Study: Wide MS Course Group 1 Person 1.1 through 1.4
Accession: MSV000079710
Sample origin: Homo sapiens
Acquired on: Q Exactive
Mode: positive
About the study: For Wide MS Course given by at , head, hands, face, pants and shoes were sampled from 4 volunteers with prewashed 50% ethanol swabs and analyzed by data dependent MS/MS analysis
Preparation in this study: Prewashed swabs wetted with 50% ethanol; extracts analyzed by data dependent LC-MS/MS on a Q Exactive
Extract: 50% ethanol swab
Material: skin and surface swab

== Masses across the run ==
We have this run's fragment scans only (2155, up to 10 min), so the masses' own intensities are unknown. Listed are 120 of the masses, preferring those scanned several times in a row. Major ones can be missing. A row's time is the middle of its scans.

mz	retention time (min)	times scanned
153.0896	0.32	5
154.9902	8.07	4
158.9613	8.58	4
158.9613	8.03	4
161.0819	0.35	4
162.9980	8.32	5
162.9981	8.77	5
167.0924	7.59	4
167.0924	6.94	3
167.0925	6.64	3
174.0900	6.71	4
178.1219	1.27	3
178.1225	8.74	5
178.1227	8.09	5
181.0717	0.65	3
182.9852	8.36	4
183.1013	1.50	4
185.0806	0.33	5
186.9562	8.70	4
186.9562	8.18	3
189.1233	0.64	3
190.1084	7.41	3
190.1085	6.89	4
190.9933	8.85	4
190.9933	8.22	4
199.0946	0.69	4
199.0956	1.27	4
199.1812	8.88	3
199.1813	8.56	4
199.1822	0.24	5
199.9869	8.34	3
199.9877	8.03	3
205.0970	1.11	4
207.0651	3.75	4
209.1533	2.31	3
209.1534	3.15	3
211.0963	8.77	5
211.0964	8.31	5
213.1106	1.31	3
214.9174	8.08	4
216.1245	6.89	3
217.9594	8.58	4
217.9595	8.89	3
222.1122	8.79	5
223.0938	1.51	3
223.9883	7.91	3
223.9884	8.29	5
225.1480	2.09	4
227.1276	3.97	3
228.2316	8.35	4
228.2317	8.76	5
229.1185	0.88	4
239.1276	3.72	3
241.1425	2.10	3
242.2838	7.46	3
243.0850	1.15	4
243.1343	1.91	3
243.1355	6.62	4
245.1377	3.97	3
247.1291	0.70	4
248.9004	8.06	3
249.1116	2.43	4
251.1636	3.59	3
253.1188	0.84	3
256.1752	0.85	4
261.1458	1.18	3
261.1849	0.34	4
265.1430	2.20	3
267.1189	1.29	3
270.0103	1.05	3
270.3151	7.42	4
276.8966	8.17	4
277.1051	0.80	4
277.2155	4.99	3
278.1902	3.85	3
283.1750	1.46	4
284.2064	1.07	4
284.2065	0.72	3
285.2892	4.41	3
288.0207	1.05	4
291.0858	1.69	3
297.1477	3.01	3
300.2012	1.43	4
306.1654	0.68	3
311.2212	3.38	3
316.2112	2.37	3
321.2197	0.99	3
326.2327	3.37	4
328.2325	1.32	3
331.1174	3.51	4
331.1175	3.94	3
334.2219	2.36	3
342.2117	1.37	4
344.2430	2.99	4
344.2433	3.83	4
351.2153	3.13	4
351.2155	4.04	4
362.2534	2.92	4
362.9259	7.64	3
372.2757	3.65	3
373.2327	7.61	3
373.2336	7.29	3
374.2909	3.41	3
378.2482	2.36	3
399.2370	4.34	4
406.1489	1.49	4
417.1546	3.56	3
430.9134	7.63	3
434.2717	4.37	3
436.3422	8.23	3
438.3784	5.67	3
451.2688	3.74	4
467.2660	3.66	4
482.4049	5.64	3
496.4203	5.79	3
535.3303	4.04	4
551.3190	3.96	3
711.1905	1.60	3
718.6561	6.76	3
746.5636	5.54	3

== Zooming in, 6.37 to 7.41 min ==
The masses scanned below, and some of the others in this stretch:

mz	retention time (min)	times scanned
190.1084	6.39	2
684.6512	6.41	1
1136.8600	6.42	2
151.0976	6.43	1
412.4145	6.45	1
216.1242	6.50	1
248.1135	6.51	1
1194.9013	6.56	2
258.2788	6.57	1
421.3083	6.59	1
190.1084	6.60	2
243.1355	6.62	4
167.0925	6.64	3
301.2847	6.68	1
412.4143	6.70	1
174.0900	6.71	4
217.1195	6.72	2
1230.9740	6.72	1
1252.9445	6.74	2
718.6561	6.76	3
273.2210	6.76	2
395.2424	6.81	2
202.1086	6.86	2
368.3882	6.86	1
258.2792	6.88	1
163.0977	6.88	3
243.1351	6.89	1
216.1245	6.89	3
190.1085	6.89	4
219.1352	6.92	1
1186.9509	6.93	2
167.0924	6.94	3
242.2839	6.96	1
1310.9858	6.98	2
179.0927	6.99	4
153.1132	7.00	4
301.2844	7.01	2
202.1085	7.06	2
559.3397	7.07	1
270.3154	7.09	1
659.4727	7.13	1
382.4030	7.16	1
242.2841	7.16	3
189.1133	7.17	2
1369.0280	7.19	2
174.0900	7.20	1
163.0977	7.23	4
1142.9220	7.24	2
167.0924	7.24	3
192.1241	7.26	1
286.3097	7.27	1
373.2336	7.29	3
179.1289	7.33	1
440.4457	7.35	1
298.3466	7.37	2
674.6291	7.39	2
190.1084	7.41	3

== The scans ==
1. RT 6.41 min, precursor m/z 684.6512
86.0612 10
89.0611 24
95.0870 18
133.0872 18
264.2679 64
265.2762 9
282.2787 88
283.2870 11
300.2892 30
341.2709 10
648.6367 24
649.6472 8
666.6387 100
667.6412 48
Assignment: C42H86NO5+; most likely C42H85NO5 as [M+H]+. No structure assigned. Estimated probability 0.96.
Peak assignments:
666.6387 = C42H84NO4+
300.2892 = C18H38NO2+
282.2787 = C18H36NO+
264.2679 = C18H34N+

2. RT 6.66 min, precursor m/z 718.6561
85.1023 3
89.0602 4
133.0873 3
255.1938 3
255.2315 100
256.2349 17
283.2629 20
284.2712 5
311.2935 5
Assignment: Tentative formulas, best first: C42H88NO7+, score 0.28.

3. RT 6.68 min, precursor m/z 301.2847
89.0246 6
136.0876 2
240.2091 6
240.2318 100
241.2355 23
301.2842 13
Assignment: [M+H]+ of C17H36N2O2; probably lauramidopropyl dimethylamine oxide, CCCCCCCCCCCC(=O)NCCC[N+](C)(C)[O-] or a near isomer. Estimated probability 0.74. Class: Fatty Acyls.
Peak assignments:
301.2842 = C17H37N2O2+ precursor
240.2318 = C15H30NO+

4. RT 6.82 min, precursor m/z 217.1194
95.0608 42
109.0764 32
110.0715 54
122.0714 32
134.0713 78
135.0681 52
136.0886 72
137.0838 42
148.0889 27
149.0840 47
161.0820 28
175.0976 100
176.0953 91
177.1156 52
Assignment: By mass alone: 161.0820 C8H9N4+, 134.0713 C7H8N3+, 122.0714 C6H8N3+, 110.0715 C5H8N3+, 109.0764 C6H9N2+, 95.0608 C5H7N2+.

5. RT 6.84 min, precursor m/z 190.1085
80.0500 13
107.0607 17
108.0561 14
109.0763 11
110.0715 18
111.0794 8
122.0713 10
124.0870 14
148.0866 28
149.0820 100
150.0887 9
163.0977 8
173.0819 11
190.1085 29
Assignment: Composition C9H12N5+; not identified further. Estimated probability 0.97.
Peak assignments:
190.1085 = C9H12N5+ precursor
173.0819 = C9H9N4+
163.0977 = C8H11N4+
149.0820 = C7H9N4+
148.0866 = C8H10N3+
124.0870 = C6H10N3+
122.0713 = C6H8N3+
110.0715 = C5H8N3+
109.0763 = C6H9N2+
108.0561 = C5H6N3+
107.0607 = C6H7N2+
80.0500 = C5H6N+

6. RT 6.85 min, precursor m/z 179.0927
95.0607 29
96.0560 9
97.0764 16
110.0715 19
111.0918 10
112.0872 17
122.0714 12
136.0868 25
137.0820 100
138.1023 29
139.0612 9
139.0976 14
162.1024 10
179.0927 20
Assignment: Composition C8H11N4O+; not identified further. Estimated probability 0.96.
Peak assignments:
179.0927 = C8H11N4O+ precursor
139.0612 = C5H7N4O+
137.0820 = C6H9N4+
136.0868 = C7H10N3+
122.0714 = C6H8N3+
112.0872 = C5H10N3+
111.0918 = C6H11N2+
110.0715 = C5H8N3+
97.0764 = C5H9N2+
96.0560 = C4H6N3+
95.0607 = C5H7N2+

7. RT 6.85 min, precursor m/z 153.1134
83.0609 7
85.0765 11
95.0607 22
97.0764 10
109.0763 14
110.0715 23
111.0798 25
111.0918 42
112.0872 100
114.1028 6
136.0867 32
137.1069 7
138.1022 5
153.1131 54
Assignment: Composition C7H13N4+; not identified further. Estimated probability 1.00.
Peak assignments:
153.1131 = C7H13N4+ precursor
136.0867 = C7H10N3+
114.1028 = C5H12N3+
112.0872 = C5H10N3+
111.0918 = C6H11N2+
110.0715 = C5H8N3+
109.0763 = C6H9N2+
97.0764 = C5H9N2+
95.0607 = C5H7N2+
85.0765 = C4H9N2+
83.0609 = C4H7N2+

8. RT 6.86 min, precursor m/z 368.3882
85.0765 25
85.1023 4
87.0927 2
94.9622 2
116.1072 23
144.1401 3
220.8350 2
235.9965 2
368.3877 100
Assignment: Ion formula probably C24H50NO+.

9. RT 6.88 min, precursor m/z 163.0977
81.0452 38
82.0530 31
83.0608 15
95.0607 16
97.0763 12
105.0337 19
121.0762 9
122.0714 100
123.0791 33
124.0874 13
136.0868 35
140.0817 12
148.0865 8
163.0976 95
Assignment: Composition C8H11N4+; not identified further. Estimated probability 1.00.
Peak assignments:
163.0976 = C8H11N4+ precursor
136.0868 = C7H10N3+
124.0874 = C6H10N3+
122.0714 = C6H8N3+
121.0762 = C7H9N2+
97.0763 = C5H9N2+
95.0607 = C5H7N2+
83.0608 = C4H7N2+
81.0452 = C4H5N2+

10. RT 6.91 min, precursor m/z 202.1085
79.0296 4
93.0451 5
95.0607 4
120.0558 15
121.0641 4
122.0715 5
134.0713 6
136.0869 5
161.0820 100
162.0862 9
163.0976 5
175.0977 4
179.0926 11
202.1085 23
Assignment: Composition C10H12N5+; not identified further. Estimated probability 0.99.
Peak assignments:
202.1085 = C10H12N5+ precursor
175.0977 = C9H11N4+
163.0976 = C8H11N4+
161.0820 = C8H9N4+
136.0869 = C7H10N3+
134.0713 = C7H8N3+
122.0715 = C6H8N3+
120.0558 = C6H6N3+
93.0451 = C5H5N2+
79.0296 = C4H3N2+

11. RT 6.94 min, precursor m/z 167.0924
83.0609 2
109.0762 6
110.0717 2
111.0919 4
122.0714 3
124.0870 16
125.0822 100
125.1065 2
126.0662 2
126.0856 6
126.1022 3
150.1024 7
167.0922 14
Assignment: C7H11N4O+; most likely C7H10N4O as [M+H]+. No structure assigned. Estimated probability 0.95. Class: Organonitrogen compounds.
Chance of each structure for C7H10N4O [M+H]+:
CC(=O)Nc1nc(C)nc(C)n1 (in silico) 0.06
CC(=O)Nc1nnc(C)c(C)n1 (in silico) 0.05
N-[6-(methylamino)pyrimidin-4-yl]acetamide, CNc1cc(NC(C)=O)ncn1 0.04
not listed 0.85
Peak assignments:
167.0922 = C7H11N4O+ precursor
125.0822 = C5H9N4+
124.0870 = C6H10N3+
109.0762 = C6H9N2+

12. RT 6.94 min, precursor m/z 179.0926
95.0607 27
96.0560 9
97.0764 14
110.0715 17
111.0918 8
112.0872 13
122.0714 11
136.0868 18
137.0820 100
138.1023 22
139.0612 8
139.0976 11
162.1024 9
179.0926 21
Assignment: Composition C8H11N4O+; not identified further. Estimated probability 0.96.
Peak assignments:
179.0926 = C8H11N4O+ precursor
139.0612 = C5H7N4O+
137.0820 = C6H9N4+
136.0868 = C7H10N3+
122.0714 = C6H8N3+
112.0872 = C5H10N3+
111.0918 = C6H11N2+
110.0715 = C5H8N3+
97.0764 = C5H9N2+
96.0560 = C4H6N3+
95.0607 = C5H7N2+

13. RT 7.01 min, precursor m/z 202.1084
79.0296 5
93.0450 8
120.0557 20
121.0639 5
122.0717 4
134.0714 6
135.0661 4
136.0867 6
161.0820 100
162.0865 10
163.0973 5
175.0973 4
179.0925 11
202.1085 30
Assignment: Composition C10H12N5+; not identified further. Estimated probability 0.99.
Peak assignments:
202.1085 = C10H12N5+ precursor
175.0973 = C9H11N4+
163.0973 = C8H11N4+
161.0820 = C8H9N4+
136.0867 = C7H10N3+
135.0661 = C6H7N4+
134.0714 = C7H8N3+
122.0717 = C6H8N3+
120.0557 = C6H6N3+
93.0450 = C5H5N2+
79.0296 = C4H3N2+

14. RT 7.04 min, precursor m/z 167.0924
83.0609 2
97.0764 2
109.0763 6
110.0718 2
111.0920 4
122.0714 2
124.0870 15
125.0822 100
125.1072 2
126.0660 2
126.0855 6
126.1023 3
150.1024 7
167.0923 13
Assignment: C7H11N4O+; most likely C7H10N4O as [M+H]+. No structure assigned. Estimated probability 0.95. Class: Organonitrogen compounds.
Chance of each structure for C7H10N4O [M+H]+:
CC(=O)Nc1nc(C)nc(C)n1 (in silico) 0.06
CC(=O)Nc1nnc(C)c(C)n1 (in silico) 0.05
N-[6-(methylamino)pyrimidin-4-yl]acetamide, CNc1cc(NC(C)=O)ncn1 0.04
not listed 0.85
Peak assignments:
167.0923 = C7H11N4O+ precursor
125.0822 = C5H9N4+
124.0870 = C6H10N3+
109.0763 = C6H9N2+

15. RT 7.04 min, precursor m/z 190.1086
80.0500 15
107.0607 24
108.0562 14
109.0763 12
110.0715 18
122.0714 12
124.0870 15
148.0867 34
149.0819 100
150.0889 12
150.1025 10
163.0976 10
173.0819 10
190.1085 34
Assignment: Composition C9H12N5+; not identified further. Estimated probability 0.97.
Peak assignments:
190.1085 = C9H12N5+ precursor
173.0819 = C9H9N4+
163.0976 = C8H11N4+
150.1025 = C8H12N3+
149.0819 = C7H9N4+
148.0867 = C8H10N3+
124.0870 = C6H10N3+
122.0714 = C6H8N3+
110.0715 = C5H8N3+
109.0763 = C6H9N2+
108.0562 = C5H6N3+
107.0607 = C6H7N2+
80.0500 = C5H6N+

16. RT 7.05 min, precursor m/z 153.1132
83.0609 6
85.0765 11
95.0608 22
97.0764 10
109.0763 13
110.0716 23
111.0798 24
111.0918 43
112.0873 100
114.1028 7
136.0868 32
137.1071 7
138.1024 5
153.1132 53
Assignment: Composition C7H13N4+; not identified further. Estimated probability 1.00.
Peak assignments:
153.1132 = C7H13N4+ precursor
136.0868 = C7H10N3+
114.1028 = C5H12N3+
112.0873 = C5H10N3+
111.0918 = C6H11N2+
110.0716 = C5H8N3+
109.0763 = C6H9N2+
97.0764 = C5H9N2+
95.0608 = C5H7N2+
85.0765 = C4H9N2+
83.0609 = C4H7N2+

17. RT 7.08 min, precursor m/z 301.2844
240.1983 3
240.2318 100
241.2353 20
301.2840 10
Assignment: [M+H]+ of C17H36N2O2; probably lauramidopropyl dimethylamine oxide, CCCCCCCCCCCC(=O)NCCC[N+](C)(C)[O-] or a near isomer. Estimated probability 0.76. Class: Fatty Acyls.
Peak assignments:
301.2840 = C17H37N2O2+ precursor
240.2318 = C15H30NO+

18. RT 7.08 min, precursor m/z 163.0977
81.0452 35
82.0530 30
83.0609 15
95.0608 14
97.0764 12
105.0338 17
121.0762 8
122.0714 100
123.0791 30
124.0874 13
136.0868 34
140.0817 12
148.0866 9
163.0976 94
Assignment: Composition C8H11N4+; not identified further. Estimated probability 1.00.
Peak assignments:
163.0976 = C8H11N4+ precursor
136.0868 = C7H10N3+
124.0874 = C6H10N3+
122.0714 = C6H8N3+
121.0762 = C7H9N2+
97.0764 = C5H9N2+
95.0608 = C5H7N2+
83.0609 = C4H7N2+
81.0452 = C4H5N2+

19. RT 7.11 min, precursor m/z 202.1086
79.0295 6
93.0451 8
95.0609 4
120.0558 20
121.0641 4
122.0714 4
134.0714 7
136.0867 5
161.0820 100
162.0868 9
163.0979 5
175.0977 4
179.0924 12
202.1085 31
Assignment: Composition C10H12N5+; not identified further. Estimated probability 0.99.
Peak assignments:
202.1085 = C10H12N5+ precursor
175.0977 = C9H11N4+
163.0979 = C8H11N4+
161.0820 = C8H9N4+
136.0867 = C7H10N3+
134.0714 = C7H8N3+
120.0558 = C6H6N3+
95.0609 = C5H7N2+
93.0451 = C5H5N2+
79.0295 = C4H3N2+

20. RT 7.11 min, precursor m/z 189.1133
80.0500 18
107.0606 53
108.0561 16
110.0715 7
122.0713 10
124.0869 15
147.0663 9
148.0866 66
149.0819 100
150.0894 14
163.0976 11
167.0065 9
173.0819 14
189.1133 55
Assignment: Ion formula probably C10H13N4+. Estimated probability 0.88.
Peak assignments:
189.1133 = C10H13N4+ precursor
173.0819 = C9H9N4+
163.0976 = C8H11N4+
150.0894 = C7H10N4+•
149.0819 = C7H9N4+
148.0866 = C8H10N3+
147.0663 = C7H7N4+
124.0869 = C6H10N3+
122.0713 = C6H8N3+
110.0715 = C5H8N3+
108.0561 = C5H6N3+
107.0606 = C6H7N2+
80.0500 = C5H6N+

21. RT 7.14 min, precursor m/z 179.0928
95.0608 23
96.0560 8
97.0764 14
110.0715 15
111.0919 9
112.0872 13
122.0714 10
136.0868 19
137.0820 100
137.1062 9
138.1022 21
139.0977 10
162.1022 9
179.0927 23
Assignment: Composition C8H11N4O+; not identified further. Estimated probability 0.96.
Peak assignments:
179.0927 = C8H11N4O+ precursor
137.0820 = C6H9N4+
136.0868 = C7H10N3+
122.0714 = C6H8N3+
112.0872 = C5H10N3+
111.0919 = C6H11N2+
110.0715 = C5H8N3+
97.0764 = C5H9N2+
96.0560 = C4H6N3+
95.0608 = C5H7N2+

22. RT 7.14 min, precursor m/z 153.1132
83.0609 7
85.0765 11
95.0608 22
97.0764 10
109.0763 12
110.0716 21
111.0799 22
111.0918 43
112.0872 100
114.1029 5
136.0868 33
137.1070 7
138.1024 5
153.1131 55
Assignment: Composition C7H13N4+; not identified further. Estimated probability 1.00.
Peak assignments:
153.1131 = C7H13N4+ precursor
136.0868 = C7H10N3+
114.1029 = C5H12N3+
112.0872 = C5H10N3+
111.0918 = C6H11N2+
110.0716 = C5H8N3+
109.0763 = C6H9N2+
97.0764 = C5H9N2+
95.0608 = C5H7N2+
85.0765 = C4H9N2+
83.0609 = C4H7N2+

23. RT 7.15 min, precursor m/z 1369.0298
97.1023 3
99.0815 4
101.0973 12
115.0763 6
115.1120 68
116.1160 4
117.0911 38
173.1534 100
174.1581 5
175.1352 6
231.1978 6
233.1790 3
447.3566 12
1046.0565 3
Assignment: By mass alone: 173.1534 C10H21O2+, 117.0911 C6H13O2+, 115.1120 C7H15O+.

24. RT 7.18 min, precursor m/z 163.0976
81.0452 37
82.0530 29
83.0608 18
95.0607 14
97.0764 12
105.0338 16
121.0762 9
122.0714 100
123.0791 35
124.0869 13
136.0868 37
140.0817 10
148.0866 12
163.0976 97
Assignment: Composition C8H11N4+; not identified further. Estimated probability 1.00.
Peak assignments:
163.0976 = C8H11N4+ precursor
136.0868 = C7H10N3+
124.0869 = C6H10N3+
122.0714 = C6H8N3+
121.0762 = C7H9N2+
97.0764 = C5H9N2+
95.0607 = C5H7N2+
83.0608 = C4H7N2+
81.0452 = C4H5N2+

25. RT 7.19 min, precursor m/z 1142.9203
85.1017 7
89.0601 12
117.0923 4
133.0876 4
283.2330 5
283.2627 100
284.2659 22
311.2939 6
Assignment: By mass alone: 89.0601 C4H9O2+, 85.1017 C6H13+.

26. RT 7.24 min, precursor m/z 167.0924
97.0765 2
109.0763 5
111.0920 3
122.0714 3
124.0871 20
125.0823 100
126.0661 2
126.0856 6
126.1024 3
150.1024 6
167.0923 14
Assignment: C7H11N4O+; most likely C7H10N4O as [M+H]+. No structure assigned. Estimated probability 0.95.
Chance of each structure for C7H10N4O [M+H]+:
CC(=O)Nc1nc(C)nc(C)n1 (in silico) 0.06
CC(=O)Nc1nnc(C)c(C)n1 (in silico) 0.05
N-[6-(methylamino)pyrimidin-4-yl]acetamide, CNc1cc(NC(C)=O)ncn1 0.04
not listed 0.85
Peak assignments:
167.0923 = C7H11N4O+ precursor
125.0823 = C5H9N4+
124.0871 = C6H10N3+
109.0763 = C6H9N2+

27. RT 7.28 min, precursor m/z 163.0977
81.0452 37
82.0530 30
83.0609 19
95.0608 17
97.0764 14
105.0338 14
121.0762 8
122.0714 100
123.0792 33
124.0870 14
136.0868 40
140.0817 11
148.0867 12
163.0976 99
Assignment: Composition C8H11N4+; not identified further. Estimated probability 1.00.
Peak assignments:
163.0976 = C8H11N4+ precursor
136.0868 = C7H10N3+
124.0870 = C6H10N3+
122.0714 = C6H8N3+
121.0762 = C7H9N2+
97.0764 = C5H9N2+
95.0608 = C5H7N2+
83.0609 = C4H7N2+
81.0452 = C4H5N2+

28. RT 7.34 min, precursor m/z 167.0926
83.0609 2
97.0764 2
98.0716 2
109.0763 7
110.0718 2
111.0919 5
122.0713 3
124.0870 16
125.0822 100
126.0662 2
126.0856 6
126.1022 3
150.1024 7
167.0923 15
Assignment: C7H11N4O+; most likely C7H10N4O as [M+H]+. No structure assigned. Estimated probability 0.95.
Chance of each structure for C7H10N4O [M+H]+:
CC(=O)Nc1nc(C)nc(C)n1 (in silico) 0.06
CC(=O)Nc1nnc(C)c(C)n1 (in silico) 0.05
N-[6-(methylamino)pyrimidin-4-yl]acetamide, CNc1cc(NC(C)=O)ncn1 0.04
not listed 0.85
Peak assignments:
167.0923 = C7H11N4O+ precursor
125.0822 = C5H9N4+
124.0870 = C6H10N3+
111.0919 = C6H11N2+
109.0763 = C6H9N2+

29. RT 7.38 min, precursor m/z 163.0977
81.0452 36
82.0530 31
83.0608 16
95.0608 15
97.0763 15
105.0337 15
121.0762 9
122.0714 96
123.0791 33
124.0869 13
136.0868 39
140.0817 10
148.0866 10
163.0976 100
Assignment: Composition C8H11N4+; not identified further. Estimated probability 1.00.
Peak assignments:
163.0976 = C8H11N4+ precursor
136.0868 = C7H10N3+
124.0869 = C6H10N3+
122.0714 = C6H8N3+
121.0762 = C7H9N2+
97.0763 = C5H9N2+
95.0608 = C5H7N2+
83.0608 = C4H7N2+
81.0452 = C4H5N2+

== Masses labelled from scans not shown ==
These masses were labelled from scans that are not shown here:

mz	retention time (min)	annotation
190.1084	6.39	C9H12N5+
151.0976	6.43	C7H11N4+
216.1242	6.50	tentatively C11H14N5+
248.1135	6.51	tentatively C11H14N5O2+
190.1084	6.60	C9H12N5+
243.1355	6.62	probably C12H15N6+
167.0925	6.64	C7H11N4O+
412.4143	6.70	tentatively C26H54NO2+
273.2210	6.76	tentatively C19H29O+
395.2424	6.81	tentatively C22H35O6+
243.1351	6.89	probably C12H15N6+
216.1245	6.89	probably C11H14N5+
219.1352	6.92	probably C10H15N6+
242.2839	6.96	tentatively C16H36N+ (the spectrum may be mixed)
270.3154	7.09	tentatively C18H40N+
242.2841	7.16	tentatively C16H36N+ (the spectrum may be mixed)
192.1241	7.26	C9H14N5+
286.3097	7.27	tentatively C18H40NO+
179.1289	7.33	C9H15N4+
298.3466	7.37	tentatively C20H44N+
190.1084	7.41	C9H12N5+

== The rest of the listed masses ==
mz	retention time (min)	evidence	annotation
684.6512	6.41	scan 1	probably C42H85NO5 [M+H]+
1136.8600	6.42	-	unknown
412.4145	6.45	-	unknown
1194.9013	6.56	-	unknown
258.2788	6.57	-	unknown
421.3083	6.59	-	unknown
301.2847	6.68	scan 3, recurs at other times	likely lauramidopropyl dimethylamine oxide or an isomer, C17H36N2O2 [M+H]+, usually a lab contaminant (perhaps background, or a peak's tail)
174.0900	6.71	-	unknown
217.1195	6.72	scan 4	unknown
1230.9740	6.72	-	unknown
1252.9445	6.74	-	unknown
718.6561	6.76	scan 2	unknown
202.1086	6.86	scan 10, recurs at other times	C10H12N5+ (perhaps background, or a peak's tail)
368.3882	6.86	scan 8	tentatively C24H50NO+
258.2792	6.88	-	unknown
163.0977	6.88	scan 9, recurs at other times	C8H11N4+ (perhaps background, or a peak's tail)
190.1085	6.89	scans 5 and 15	C9H12N5+
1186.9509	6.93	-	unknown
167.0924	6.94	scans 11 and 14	probably C7H10N4O [M+H]+
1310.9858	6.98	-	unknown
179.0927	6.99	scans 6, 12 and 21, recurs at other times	C8H11N4O+ (perhaps background, or a peak's tail)
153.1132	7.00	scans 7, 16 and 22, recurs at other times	C7H13N4+ (perhaps background, or a peak's tail)
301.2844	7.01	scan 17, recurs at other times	likely lauramidopropyl dimethylamine oxide or an isomer, C17H36N2O2 [M+H]+, usually a lab contaminant (perhaps background, or a peak's tail)
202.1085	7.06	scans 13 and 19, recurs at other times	C10H12N5+ (perhaps background, or a peak's tail)
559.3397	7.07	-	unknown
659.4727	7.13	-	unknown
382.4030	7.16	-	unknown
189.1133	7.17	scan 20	tentatively C10H13N4+
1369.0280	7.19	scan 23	unknown
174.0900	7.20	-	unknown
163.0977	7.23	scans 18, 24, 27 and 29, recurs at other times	C8H11N4+ (perhaps background, or a peak's tail)
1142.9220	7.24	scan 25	unknown
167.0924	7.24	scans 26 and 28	probably C7H10N4O [M+H]+
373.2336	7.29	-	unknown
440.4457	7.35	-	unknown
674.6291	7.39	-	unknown